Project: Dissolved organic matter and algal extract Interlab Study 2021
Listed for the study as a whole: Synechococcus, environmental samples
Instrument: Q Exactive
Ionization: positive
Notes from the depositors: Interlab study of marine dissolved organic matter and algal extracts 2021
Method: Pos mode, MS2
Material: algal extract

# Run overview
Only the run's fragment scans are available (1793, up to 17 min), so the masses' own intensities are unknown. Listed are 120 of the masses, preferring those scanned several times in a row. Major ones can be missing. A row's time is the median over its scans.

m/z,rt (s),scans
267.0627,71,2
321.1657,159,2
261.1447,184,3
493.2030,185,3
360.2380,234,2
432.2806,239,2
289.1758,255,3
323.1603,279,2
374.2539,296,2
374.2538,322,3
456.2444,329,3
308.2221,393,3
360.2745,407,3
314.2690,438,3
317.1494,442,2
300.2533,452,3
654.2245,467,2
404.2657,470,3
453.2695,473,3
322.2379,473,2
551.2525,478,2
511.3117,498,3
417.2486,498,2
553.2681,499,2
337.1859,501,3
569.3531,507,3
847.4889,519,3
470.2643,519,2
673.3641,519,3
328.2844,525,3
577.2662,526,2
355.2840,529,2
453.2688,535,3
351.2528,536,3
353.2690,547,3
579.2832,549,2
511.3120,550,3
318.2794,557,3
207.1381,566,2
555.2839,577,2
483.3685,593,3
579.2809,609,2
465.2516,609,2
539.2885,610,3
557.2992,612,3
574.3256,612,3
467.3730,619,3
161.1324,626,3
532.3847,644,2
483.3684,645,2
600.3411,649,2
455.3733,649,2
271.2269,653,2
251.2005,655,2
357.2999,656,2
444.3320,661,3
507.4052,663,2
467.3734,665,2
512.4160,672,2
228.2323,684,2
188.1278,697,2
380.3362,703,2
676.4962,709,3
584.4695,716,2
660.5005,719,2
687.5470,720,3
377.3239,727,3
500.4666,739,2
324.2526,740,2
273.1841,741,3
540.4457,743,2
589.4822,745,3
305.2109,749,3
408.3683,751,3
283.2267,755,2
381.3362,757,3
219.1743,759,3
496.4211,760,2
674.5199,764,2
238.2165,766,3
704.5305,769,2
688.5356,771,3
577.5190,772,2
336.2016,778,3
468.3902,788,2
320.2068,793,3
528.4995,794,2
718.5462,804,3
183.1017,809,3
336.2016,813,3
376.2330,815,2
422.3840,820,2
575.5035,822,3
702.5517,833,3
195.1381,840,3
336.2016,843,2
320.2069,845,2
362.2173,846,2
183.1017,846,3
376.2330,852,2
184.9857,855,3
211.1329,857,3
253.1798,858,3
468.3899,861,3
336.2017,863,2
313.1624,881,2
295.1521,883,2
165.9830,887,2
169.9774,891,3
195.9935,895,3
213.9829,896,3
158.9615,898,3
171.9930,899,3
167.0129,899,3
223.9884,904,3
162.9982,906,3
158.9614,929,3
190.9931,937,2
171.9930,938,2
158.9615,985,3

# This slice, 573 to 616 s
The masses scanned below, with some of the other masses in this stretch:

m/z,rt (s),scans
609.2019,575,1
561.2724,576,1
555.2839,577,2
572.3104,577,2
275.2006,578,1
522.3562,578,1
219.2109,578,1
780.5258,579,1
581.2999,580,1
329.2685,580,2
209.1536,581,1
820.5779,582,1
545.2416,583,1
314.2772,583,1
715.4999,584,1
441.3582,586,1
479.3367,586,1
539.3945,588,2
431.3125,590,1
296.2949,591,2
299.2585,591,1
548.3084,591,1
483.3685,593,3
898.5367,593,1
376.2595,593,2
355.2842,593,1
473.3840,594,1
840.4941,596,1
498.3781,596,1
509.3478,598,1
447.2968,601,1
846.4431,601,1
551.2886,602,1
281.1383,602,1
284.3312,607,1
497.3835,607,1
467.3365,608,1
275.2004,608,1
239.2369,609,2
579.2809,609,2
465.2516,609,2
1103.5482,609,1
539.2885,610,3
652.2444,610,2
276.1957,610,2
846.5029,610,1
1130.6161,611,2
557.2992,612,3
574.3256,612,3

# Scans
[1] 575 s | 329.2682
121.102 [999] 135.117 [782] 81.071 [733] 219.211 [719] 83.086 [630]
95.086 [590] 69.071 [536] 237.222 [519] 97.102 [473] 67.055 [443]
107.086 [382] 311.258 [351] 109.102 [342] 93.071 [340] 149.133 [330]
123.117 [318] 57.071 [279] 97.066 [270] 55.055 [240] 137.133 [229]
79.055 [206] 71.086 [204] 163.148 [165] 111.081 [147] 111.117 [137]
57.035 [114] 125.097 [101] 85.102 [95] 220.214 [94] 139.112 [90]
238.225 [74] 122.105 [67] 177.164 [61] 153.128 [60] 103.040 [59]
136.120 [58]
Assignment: Ion formula C19H37O4+; adduct and structure open. Estimated probability 1.00. Class: Glycerolipids.
Assigned peaks:
- 55.055 C4H7+
- 57.035 C3H5O+
- 57.071 C4H9+
- 67.055 C5H7+
- 69.071 C5H9+
- 71.086 C5H11+
- 79.055 C6H7+
- 81.071 C6H9+
- 83.086 C6H11+
- 85.102 C6H13+
- 93.071 C7H9+
- 95.086 C7H11+
- 97.066 C6H9O+
- 97.102 C7H13+
- 103.040 C4H7O3+
- 107.086 C8H11+
- 109.102 C8H13+
- 111.081 C7H11O+
- 111.117 C8H15+
- 137.133 C10H17+ (loss of C9H20O4)
- 139.112 C9H15O+ (loss of C10H22O3)
- 149.133 C11H17+
- 153.128 C10H17O+ (loss of C9H20O3)
- 163.148 C12H19+
- 177.164 C13H21+

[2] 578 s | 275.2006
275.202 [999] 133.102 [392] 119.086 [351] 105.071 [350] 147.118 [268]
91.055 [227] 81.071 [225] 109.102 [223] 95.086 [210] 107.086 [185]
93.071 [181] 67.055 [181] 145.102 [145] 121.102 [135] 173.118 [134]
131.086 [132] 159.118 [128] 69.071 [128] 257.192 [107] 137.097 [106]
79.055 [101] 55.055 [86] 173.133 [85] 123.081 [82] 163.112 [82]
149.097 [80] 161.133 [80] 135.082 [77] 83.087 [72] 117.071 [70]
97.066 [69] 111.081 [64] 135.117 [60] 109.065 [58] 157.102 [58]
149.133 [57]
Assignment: Ion formula C18H27O2+; adduct and structure open. Estimated probability 1.00. Class: Fatty Acyls.
Assigned peaks:
- 55.055 C4H7+
- 67.055 C5H7+
- 69.071 C5H9+
- 79.055 C6H7+ (loss of C12H20O2)
- 81.071 C6H9+ (loss of C12H18O2)
- 83.087 C6H11+ (loss of C12H16O2)
- 91.055 C7H7+ (loss of C11H20O2)
- 93.071 C7H9+ (loss of C11H18O2)
- 95.086 C7H11+ (loss of C11H16O2)
- 97.066 C6H9O+ (loss of C12H18O)
- 105.071 C8H9+ (loss of C10H18O2)
- 107.086 C8H11+ (loss of C10H16O2)
- 109.065 C7H9O+ (loss of C11H18O)
- 109.102 C8H13+ (loss of C10H14O2)
- 111.081 C7H11O+ (loss of C11H16O)
- 117.071 C9H9+ (loss of C9H18O2)
- 119.086 C9H11+ (loss of C9H16O2)
- 131.086 C10H11+ (loss of C8H16O2)
- 135.082 C9H11O+ (loss of C9H16O)
- 145.102 C11H13+ (loss of C7H14O2)
- 147.118 C11H15+ (loss of C7H12O2)
- 149.097 C10H13O+ (loss of C8H14O)
- 149.133 C11H17+ (loss of C7H10O2)
- 157.102 C12H13+ (loss of C6H14O2)
- 159.118 C12H15+ (loss of C6H12O2)
- 161.133 C12H17+ (loss of C6H10O2)
- 163.112 C11H15O+ (loss of C7H12O)
- 173.133 C13H17+ (loss of C5H10O2)
- 257.192 C18H25O+ (loss of H2O)
- 275.202 C18H27O2+ (precursor)

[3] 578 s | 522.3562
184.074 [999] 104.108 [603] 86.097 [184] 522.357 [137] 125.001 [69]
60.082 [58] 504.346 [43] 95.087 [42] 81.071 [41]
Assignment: [M+H]+ of LPC 18:1, C26H52NO7P (rule-based lipid annotation). Double-bond position and branching are not determined.
Assigned peaks:
- 60.082 C3H10N+
- 81.071 C6H9+
- 86.097 C5H12N+
- 95.087 C7H11+
- 104.108 C5H14NO+
- 125.001 C2H6O4P+
- 184.074 C5H15NO4P+
- 504.346 C26H51NO6P+ (loss of H2O)
- 522.357 C26H53NO7P+ (precursor)

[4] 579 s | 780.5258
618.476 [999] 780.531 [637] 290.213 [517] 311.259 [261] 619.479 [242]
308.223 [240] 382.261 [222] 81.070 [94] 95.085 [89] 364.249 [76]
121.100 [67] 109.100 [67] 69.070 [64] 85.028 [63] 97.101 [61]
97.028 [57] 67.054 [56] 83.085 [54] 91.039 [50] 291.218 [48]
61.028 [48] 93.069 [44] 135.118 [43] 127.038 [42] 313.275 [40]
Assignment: Neutral losses: C6H10O5 to 618.476. By mass alone: 69.070 C5H9+, 67.054 C5H7+.

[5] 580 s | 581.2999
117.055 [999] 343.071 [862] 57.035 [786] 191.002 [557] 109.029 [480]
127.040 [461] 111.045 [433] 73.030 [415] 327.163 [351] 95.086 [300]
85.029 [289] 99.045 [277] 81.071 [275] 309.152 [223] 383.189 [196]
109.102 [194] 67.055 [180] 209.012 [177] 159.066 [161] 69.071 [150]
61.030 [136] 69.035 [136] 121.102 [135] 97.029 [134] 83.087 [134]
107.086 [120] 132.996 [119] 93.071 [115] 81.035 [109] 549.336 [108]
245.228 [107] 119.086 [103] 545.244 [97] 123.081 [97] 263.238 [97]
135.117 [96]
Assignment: By mass alone: 159.066 C7H11O4+, 127.040 C6H7O3+, 119.086 C9H11+, 117.055 C5H9O3+, 111.045 C6H7O2+, 109.102 C8H13+, 109.029 C6H5O2+, 107.086 C8H11+, 99.045 C5H7O2+, 97.029 C5H5O2+, 95.086 C7H11+, 93.071 C7H9+, 85.029 C4H5O2+, 83.087 C6H11+, 81.071 C6H9+, 81.035 C5H5O+, 73.030 C3H5O2+, 69.071 C5H9+, 69.035 C4H5O+, 67.055 C5H7+.

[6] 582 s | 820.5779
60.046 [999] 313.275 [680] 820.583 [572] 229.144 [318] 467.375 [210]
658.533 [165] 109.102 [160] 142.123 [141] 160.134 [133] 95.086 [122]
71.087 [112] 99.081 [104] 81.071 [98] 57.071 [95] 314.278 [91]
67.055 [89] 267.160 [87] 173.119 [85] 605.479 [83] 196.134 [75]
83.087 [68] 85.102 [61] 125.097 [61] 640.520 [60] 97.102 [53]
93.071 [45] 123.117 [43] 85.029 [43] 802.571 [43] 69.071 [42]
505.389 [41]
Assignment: By mass alone: 173.119 C9H17O3+, 142.123 C8H16NO+, 109.102 C8H13+, 99.081 C6H11O+, 97.102 C7H13+, 95.086 C7H11+, 85.102 C6H13+, 83.087 C6H11+, 81.071 C6H9+, 71.087 C5H11+.

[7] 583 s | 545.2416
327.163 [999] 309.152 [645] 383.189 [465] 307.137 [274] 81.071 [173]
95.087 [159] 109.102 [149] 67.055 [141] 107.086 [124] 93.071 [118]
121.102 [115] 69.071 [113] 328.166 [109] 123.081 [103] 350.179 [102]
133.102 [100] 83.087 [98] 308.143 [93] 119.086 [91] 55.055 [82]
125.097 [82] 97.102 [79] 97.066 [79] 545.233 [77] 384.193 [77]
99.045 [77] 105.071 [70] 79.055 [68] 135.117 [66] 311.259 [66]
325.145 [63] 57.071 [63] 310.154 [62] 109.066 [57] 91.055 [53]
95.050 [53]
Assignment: Tentative formulas, best first: C33H34N2NaO4+, score 0.51. Top candidate: [M+Na]+ of C33H34N2O4. If C33H34N2NaO4+: fragment formulas: 325.145 C20H21O4+, 119.086 C9H11+, 109.102 C8H13+, 109.066 C7H9O+, 107.086 C8H11+, 105.071 C8H9+, 99.045 C5H7O2+, 97.102 C7H13+, 97.066 C6H9O+, 95.087 C7H11+, 95.050 C6H7O+, 93.071 C7H9+, 91.055 C7H7+, 83.087 C6H11+, 81.071 C6H9+, 79.055 C6H7+, 69.071 C5H9+, 67.055 C5H7+, 57.071 C4H9+, 55.055 C4H7+.

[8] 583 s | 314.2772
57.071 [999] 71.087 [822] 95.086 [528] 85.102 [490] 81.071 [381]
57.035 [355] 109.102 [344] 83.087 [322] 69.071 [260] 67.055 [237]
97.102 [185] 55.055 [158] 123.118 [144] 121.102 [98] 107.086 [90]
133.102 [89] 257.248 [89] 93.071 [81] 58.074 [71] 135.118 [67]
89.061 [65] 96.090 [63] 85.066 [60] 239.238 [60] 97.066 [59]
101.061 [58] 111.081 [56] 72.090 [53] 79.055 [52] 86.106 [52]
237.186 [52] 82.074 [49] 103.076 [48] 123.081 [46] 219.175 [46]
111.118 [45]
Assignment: By mass alone: 111.081 C7H11O+, 109.102 C8H13+, 107.086 C8H11+, 101.061 C5H9O2+, 97.102 C7H13+, 97.066 C6H9O+, 95.086 C7H11+, 93.071 C7H9+, 89.061 C4H9O2+, 85.102 C6H13+, 85.066 C5H9O+, 83.087 C6H11+, 81.071 C6H9+, 79.055 C6H7+, 71.087 C5H11+.

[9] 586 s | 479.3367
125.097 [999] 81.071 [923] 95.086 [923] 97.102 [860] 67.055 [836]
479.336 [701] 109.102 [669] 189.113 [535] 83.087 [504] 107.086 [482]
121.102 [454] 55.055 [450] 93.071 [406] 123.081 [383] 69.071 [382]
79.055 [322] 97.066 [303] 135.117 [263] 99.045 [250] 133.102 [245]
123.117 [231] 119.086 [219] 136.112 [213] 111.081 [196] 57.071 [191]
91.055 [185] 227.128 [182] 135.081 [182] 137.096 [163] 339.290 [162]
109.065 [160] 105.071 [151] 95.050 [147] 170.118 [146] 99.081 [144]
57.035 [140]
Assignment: By mass alone: 136.112 C9H14N+, 119.086 C9H11+, 111.081 C7H11O+, 109.102 C8H13+, 109.065 C7H9O+, 107.086 C8H11+, 105.071 C8H9+, 99.081 C6H11O+, 99.045 C5H7O2+, 97.102 C7H13+, 97.066 C6H9O+, 95.086 C7H11+, 95.050 C6H7O+, 93.071 C7H9+, 91.055 C7H7+, 83.087 C6H11+, 81.071 C6H9+, 79.055 C6H7+, 69.071 C5H9+, 67.055 C5H7+.

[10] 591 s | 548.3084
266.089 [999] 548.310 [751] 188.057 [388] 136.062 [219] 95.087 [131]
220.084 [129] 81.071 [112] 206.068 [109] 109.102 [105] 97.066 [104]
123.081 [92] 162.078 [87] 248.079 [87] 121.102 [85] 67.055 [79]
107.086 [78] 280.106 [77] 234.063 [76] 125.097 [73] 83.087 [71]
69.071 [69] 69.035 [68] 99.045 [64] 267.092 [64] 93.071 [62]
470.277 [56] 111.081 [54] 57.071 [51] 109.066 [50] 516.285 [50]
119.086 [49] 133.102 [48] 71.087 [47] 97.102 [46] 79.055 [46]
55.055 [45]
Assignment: By mass alone: 162.078 C7H8N5+, 111.081 C7H11O+, 109.102 C8H13+, 109.066 C7H9O+, 107.086 C8H11+, 99.045 C5H7O2+, 97.066 C6H9O+, 95.087 C7H11+, 93.071 C7H9+, 83.087 C6H11+, 81.071 C6H9+, 69.071 C5H9+, 69.035 C4H5O+, 67.055 C5H7+.

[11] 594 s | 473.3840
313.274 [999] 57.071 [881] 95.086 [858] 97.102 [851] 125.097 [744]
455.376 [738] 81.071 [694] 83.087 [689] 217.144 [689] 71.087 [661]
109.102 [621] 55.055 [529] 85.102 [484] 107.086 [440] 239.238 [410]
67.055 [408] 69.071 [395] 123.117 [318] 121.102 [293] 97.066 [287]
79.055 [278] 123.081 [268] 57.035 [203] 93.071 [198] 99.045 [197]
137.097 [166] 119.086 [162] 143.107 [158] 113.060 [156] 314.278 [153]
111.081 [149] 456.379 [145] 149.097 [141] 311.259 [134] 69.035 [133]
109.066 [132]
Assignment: Ion formula C27H53O6+; adduct and structure open. Estimated probability 1.00.
Assigned peaks:
- 55.055 C4H7+
- 57.035 C3H5O+
- 57.071 C4H9+
- 67.055 C5H7+
- 69.035 C4H5O+
- 69.071 C5H9+
- 71.087 C5H11+
- 79.055 C6H7+
- 81.071 C6H9+
- 83.087 C6H11+
- 85.102 C6H13+
- 93.071 C7H9+
- 95.086 C7H11+
- 97.066 C6H9O+
- 97.102 C7H13+
- 99.045 C5H7O2+
- 107.086 C8H11+
- 109.066 C7H9O+
- 109.102 C8H13+
- 111.081 C7H11O+
- 113.060 C6H9O2+
- 119.086 C9H11+
- 143.107 C8H15O2+
- 149.097 C10H13O+
- 217.144 C11H21O4+
- 239.238 C16H31O+
- 455.376 C27H51O5+ (loss of H2O)

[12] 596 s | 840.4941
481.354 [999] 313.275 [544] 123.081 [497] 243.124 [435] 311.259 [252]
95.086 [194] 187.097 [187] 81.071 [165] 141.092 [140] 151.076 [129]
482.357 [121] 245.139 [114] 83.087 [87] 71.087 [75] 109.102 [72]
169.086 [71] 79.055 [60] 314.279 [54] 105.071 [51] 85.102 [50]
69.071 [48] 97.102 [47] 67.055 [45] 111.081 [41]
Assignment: By mass alone: 109.102 C8H13+, 105.071 C8H9+, 95.086 C7H11+, 83.087 C6H11+, 81.071 C6H9+, 79.055 C6H7+, 71.087 C5H11+.

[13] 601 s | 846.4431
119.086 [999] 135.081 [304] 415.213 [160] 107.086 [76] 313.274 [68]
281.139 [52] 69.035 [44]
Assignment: By mass alone: 119.086 C9H11+, 107.086 C8H11+.

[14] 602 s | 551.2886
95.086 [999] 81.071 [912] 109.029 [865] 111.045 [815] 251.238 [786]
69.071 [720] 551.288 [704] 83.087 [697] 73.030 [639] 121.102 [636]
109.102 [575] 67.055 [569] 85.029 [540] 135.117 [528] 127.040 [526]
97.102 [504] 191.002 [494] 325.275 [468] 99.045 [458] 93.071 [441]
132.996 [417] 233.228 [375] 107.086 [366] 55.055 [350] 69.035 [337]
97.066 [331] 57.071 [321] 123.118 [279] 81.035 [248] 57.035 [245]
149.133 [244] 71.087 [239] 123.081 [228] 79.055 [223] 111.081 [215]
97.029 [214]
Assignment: Tentative formulas, best first: C26H47O10S+, score 0.10. By mass alone: 149.133 C11H17+, 127.040 C6H7O3+, 111.081 C7H11O+, 111.045 C6H7O2+, 109.102 C8H13+, 109.029 C6H5O2+, 107.086 C8H11+, 99.045 C5H7O2+, 97.102 C7H13+, 97.066 C6H9O+, 97.029 C5H5O2+, 95.086 C7H11+, 93.071 C7H9+, 85.029 C4H5O2+, 83.087 C6H11+, 81.071 C6H9+, 81.035 C5H5O+, 79.055 C6H7+, 73.030 C3H5O2+, 71.087 C5H11+, 69.071 C5H9+, 69.035 C4H5O+, 67.055 C5H7+.

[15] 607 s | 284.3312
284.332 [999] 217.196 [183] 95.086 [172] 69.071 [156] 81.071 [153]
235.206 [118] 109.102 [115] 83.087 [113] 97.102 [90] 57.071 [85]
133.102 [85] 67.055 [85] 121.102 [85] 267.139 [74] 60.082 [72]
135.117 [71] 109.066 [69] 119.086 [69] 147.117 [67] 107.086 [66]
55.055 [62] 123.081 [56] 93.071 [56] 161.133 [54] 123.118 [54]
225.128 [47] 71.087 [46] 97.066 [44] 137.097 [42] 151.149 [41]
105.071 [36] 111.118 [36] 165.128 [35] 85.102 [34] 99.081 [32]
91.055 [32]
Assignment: Best ion formula, uncertain: C19H42N+. The call may need more than this one scan.

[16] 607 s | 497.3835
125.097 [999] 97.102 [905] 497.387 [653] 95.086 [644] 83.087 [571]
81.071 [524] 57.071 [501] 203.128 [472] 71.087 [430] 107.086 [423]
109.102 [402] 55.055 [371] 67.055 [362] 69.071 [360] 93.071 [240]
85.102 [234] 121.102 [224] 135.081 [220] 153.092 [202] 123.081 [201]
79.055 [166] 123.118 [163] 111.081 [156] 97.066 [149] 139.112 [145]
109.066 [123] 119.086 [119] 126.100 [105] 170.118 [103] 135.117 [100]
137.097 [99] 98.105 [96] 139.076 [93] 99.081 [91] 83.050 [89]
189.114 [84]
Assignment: By mass alone: 119.086 C9H11+, 111.081 C7H11O+, 109.102 C8H13+, 109.066 C7H9O+, 107.086 C8H11+, 99.081 C6H11O+, 97.102 C7H13+, 97.066 C6H9O+, 95.086 C7H11+, 93.071 C7H9+, 85.102 C6H13+, 83.087 C6H11+, 83.050 C5H7O+, 81.071 C6H9+, 79.055 C6H7+, 71.087 C5H11+, 69.071 C5H9+, 67.055 C5H7+.

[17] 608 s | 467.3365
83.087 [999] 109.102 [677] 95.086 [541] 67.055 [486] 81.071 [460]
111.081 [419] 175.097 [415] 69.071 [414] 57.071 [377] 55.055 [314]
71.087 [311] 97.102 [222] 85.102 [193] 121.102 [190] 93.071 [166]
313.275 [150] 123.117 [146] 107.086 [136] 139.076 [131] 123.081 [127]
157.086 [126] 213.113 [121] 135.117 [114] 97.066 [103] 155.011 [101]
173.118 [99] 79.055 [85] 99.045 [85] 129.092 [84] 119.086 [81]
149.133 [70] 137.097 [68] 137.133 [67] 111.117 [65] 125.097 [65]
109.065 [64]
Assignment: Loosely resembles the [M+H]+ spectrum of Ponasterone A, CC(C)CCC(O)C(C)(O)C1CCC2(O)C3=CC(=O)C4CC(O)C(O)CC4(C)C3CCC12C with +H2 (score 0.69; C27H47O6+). Tentative formulas, best first: C27H47O6+, score 0.76. Top candidate: [M+H]+ of C27H46O6. If C27H47O6+: peaks explained: 313.275 C19H37O3+, 213.113 C11H17O4+, 175.097 C8H15O4+, 173.118 C9H17O3+, 157.086 C8H13O3+, 149.133 C11H17+, 139.076 C8H11O2+, 137.133 C10H17+, 129.092 C7H13O2+, 119.086 C9H11+, 111.117 C8H15+, 111.081 C7H11O+, 109.102 C8H13+, 109.065 C7H9O+, 107.086 C8H11+, 99.045 C5H7O2+, 97.102 C7H13+, 97.066 C6H9O+, 95.086 C7H11+, 93.071 C7H9+, 85.102 C6H13+, 83.087 C6H11+, 81.071 C6H9+, 79.055 C6H7+, 71.087 C5H11+, 69.071 C5H9+, 67.055 C5H7+, 57.071 C4H9+, 55.055 C4H7+.

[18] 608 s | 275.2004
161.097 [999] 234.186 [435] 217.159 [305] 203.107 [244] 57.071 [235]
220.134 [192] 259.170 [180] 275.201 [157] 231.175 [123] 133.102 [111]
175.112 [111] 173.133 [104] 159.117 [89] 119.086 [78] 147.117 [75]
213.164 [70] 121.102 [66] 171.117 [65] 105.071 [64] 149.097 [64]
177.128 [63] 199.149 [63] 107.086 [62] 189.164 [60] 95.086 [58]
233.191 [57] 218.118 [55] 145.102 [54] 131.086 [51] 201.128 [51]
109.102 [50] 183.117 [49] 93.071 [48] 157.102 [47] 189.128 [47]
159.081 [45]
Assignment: Ion formula C18H27O2+; adduct and structure open. Estimated probability 0.99.
Assigned peaks:
- 57.071 C4H9+
- 93.071 C7H9+ (loss of C11H18O2)
- 95.086 C7H11+ (loss of C11H16O2)
- 105.071 C8H9+ (loss of C10H18O2)
- 107.086 C8H11+ (loss of C10H16O2)
- 109.102 C8H13+ (loss of C10H14O2)
- 119.086 C9H11+ (loss of C9H16O2)
- 131.086 C10H11+ (loss of C8H16O2)
- 145.102 C11H13+ (loss of C7H14O2)
- 147.117 C11H15+ (loss of C7H12O2)
- 149.097 C10H13O+ (loss of C8H14O)
- 157.102 C12H13+ (loss of C6H14O2)
- 159.081 C11H11O+ (loss of C7H16O)
- 159.117 C12H15+ (loss of C6H12O2)
- 161.097 C11H13O+ (loss of C7H14O)
- 171.117 C13H15+ (loss of C5H12O2)
- 173.133 C13H17+ (loss of C5H10O2)
- 175.112 C12H15O+ (loss of C6H12O)
- 177.128 C12H17O+ (loss of C6H10O)
- 189.128 C13H17O+ (loss of C5H10O)
- 189.164 C14H21+ (loss of C4H6O2)
- 199.149 C15H19+ (loss of C3H8O2)
- 201.128 C14H17O+ (loss of C4H10O)
- 203.107 C13H15O2+ (loss of C5H12)
- 213.164 C16H21+ (loss of C2H6O2)
- 217.159 C15H21O+ (loss of C3H6O)
- 231.175 C16H23O+ (loss of C2H4O)
- 233.191 C16H25O+ (loss of C2H2O)
- 259.170 C17H23O2+ (loss of CH4)
- 275.201 C18H27O2+ (precursor)

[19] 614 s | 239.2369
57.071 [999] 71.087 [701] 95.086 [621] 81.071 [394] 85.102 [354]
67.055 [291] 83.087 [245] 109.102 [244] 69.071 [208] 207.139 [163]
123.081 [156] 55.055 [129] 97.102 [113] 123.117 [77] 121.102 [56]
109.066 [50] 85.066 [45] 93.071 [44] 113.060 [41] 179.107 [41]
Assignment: Ion formula C16H31O+; adduct and structure open. Estimated probability 1.00.
Assigned peaks:
- 55.055 C4H7+ (loss of C12H24O)
- 57.071 C4H9+ (loss of C12H22O)
- 67.055 C5H7+ (loss of C11H24O)
- 69.071 C5H9+ (loss of C11H22O)
- 71.087 C5H11+ (loss of C11H20O)
- 81.071 C6H9+ (loss of C10H22O)
- 83.087 C6H11+ (loss of C10H20O)
- 85.066 C5H9O+ (loss of C11H22)
- 85.102 C6H13+ (loss of C10H18O)
- 93.071 C7H9+
- 95.086 C7H11+ (loss of C9H20O)
- 97.102 C7H13+ (loss of C9H18O)
- 109.102 C8H13+ (loss of C8H18O)

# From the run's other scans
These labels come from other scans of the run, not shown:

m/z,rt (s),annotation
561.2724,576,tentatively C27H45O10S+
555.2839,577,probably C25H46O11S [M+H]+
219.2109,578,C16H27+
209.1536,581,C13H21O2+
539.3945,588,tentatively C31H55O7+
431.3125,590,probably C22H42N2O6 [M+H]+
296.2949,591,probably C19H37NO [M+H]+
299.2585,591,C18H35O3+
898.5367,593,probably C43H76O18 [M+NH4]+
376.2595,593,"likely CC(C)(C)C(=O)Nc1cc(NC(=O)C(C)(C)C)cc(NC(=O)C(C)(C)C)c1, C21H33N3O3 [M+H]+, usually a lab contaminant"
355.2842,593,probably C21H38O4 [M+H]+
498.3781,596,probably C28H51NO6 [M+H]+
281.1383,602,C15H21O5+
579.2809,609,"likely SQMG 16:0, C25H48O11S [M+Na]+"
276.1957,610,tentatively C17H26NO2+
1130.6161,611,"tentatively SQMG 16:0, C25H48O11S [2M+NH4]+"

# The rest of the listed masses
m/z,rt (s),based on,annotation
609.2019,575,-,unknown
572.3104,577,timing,probably [M+NH4]+ of the molecule that gives 555.2839 (C25H46O11S)
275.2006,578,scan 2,C18H27O2+
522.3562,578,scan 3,"LPC 18:1, C26H52NO7P [M+H]+"
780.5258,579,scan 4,unknown
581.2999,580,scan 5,unknown
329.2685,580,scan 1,C19H37O4+
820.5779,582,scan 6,unknown
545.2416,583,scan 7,unknown
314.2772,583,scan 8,unknown
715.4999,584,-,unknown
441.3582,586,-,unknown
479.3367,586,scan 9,unknown
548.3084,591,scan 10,unknown
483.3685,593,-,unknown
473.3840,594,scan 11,C27H53O6+
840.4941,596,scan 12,unknown
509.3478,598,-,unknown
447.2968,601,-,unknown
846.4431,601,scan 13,unknown
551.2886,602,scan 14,unknown
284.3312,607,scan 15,tentatively C19H42N+
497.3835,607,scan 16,unknown
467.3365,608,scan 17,unknown
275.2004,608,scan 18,C18H27O2+
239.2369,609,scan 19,C16H31O+
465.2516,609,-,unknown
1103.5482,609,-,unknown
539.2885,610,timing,probably [M+H-H2O]+ of the molecule that gives 1130.6161 (tentatively SQMG 16:0)
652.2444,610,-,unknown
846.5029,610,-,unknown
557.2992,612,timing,probably [M+H]+ of the molecule that gives 579.2809 (likely SQMG 16:0)
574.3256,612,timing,probably [M+NH4]+ of the molecule that gives 579.2809 (likely SQMG 16:0)

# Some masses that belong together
- At 577 s, 2 masses probably come from one molecule, C25H46O11S: 555.2839 [M+H]+ and 572.3104 [M+NH4]+.
- At 609 s, 3 masses probably come from one molecule, likely SQMG 16:0 (C25H48O11S): 579.2809 [M+Na]+, 557.2992 [M+H]+ and 574.3256 [M+NH4]+.
- At 611 s, 2 masses probably come from one molecule, tentatively SQMG 16:0 (C25H48O11S): 1130.6161 [2M+NH4]+ and 539.2885 [M+H-H2O]+.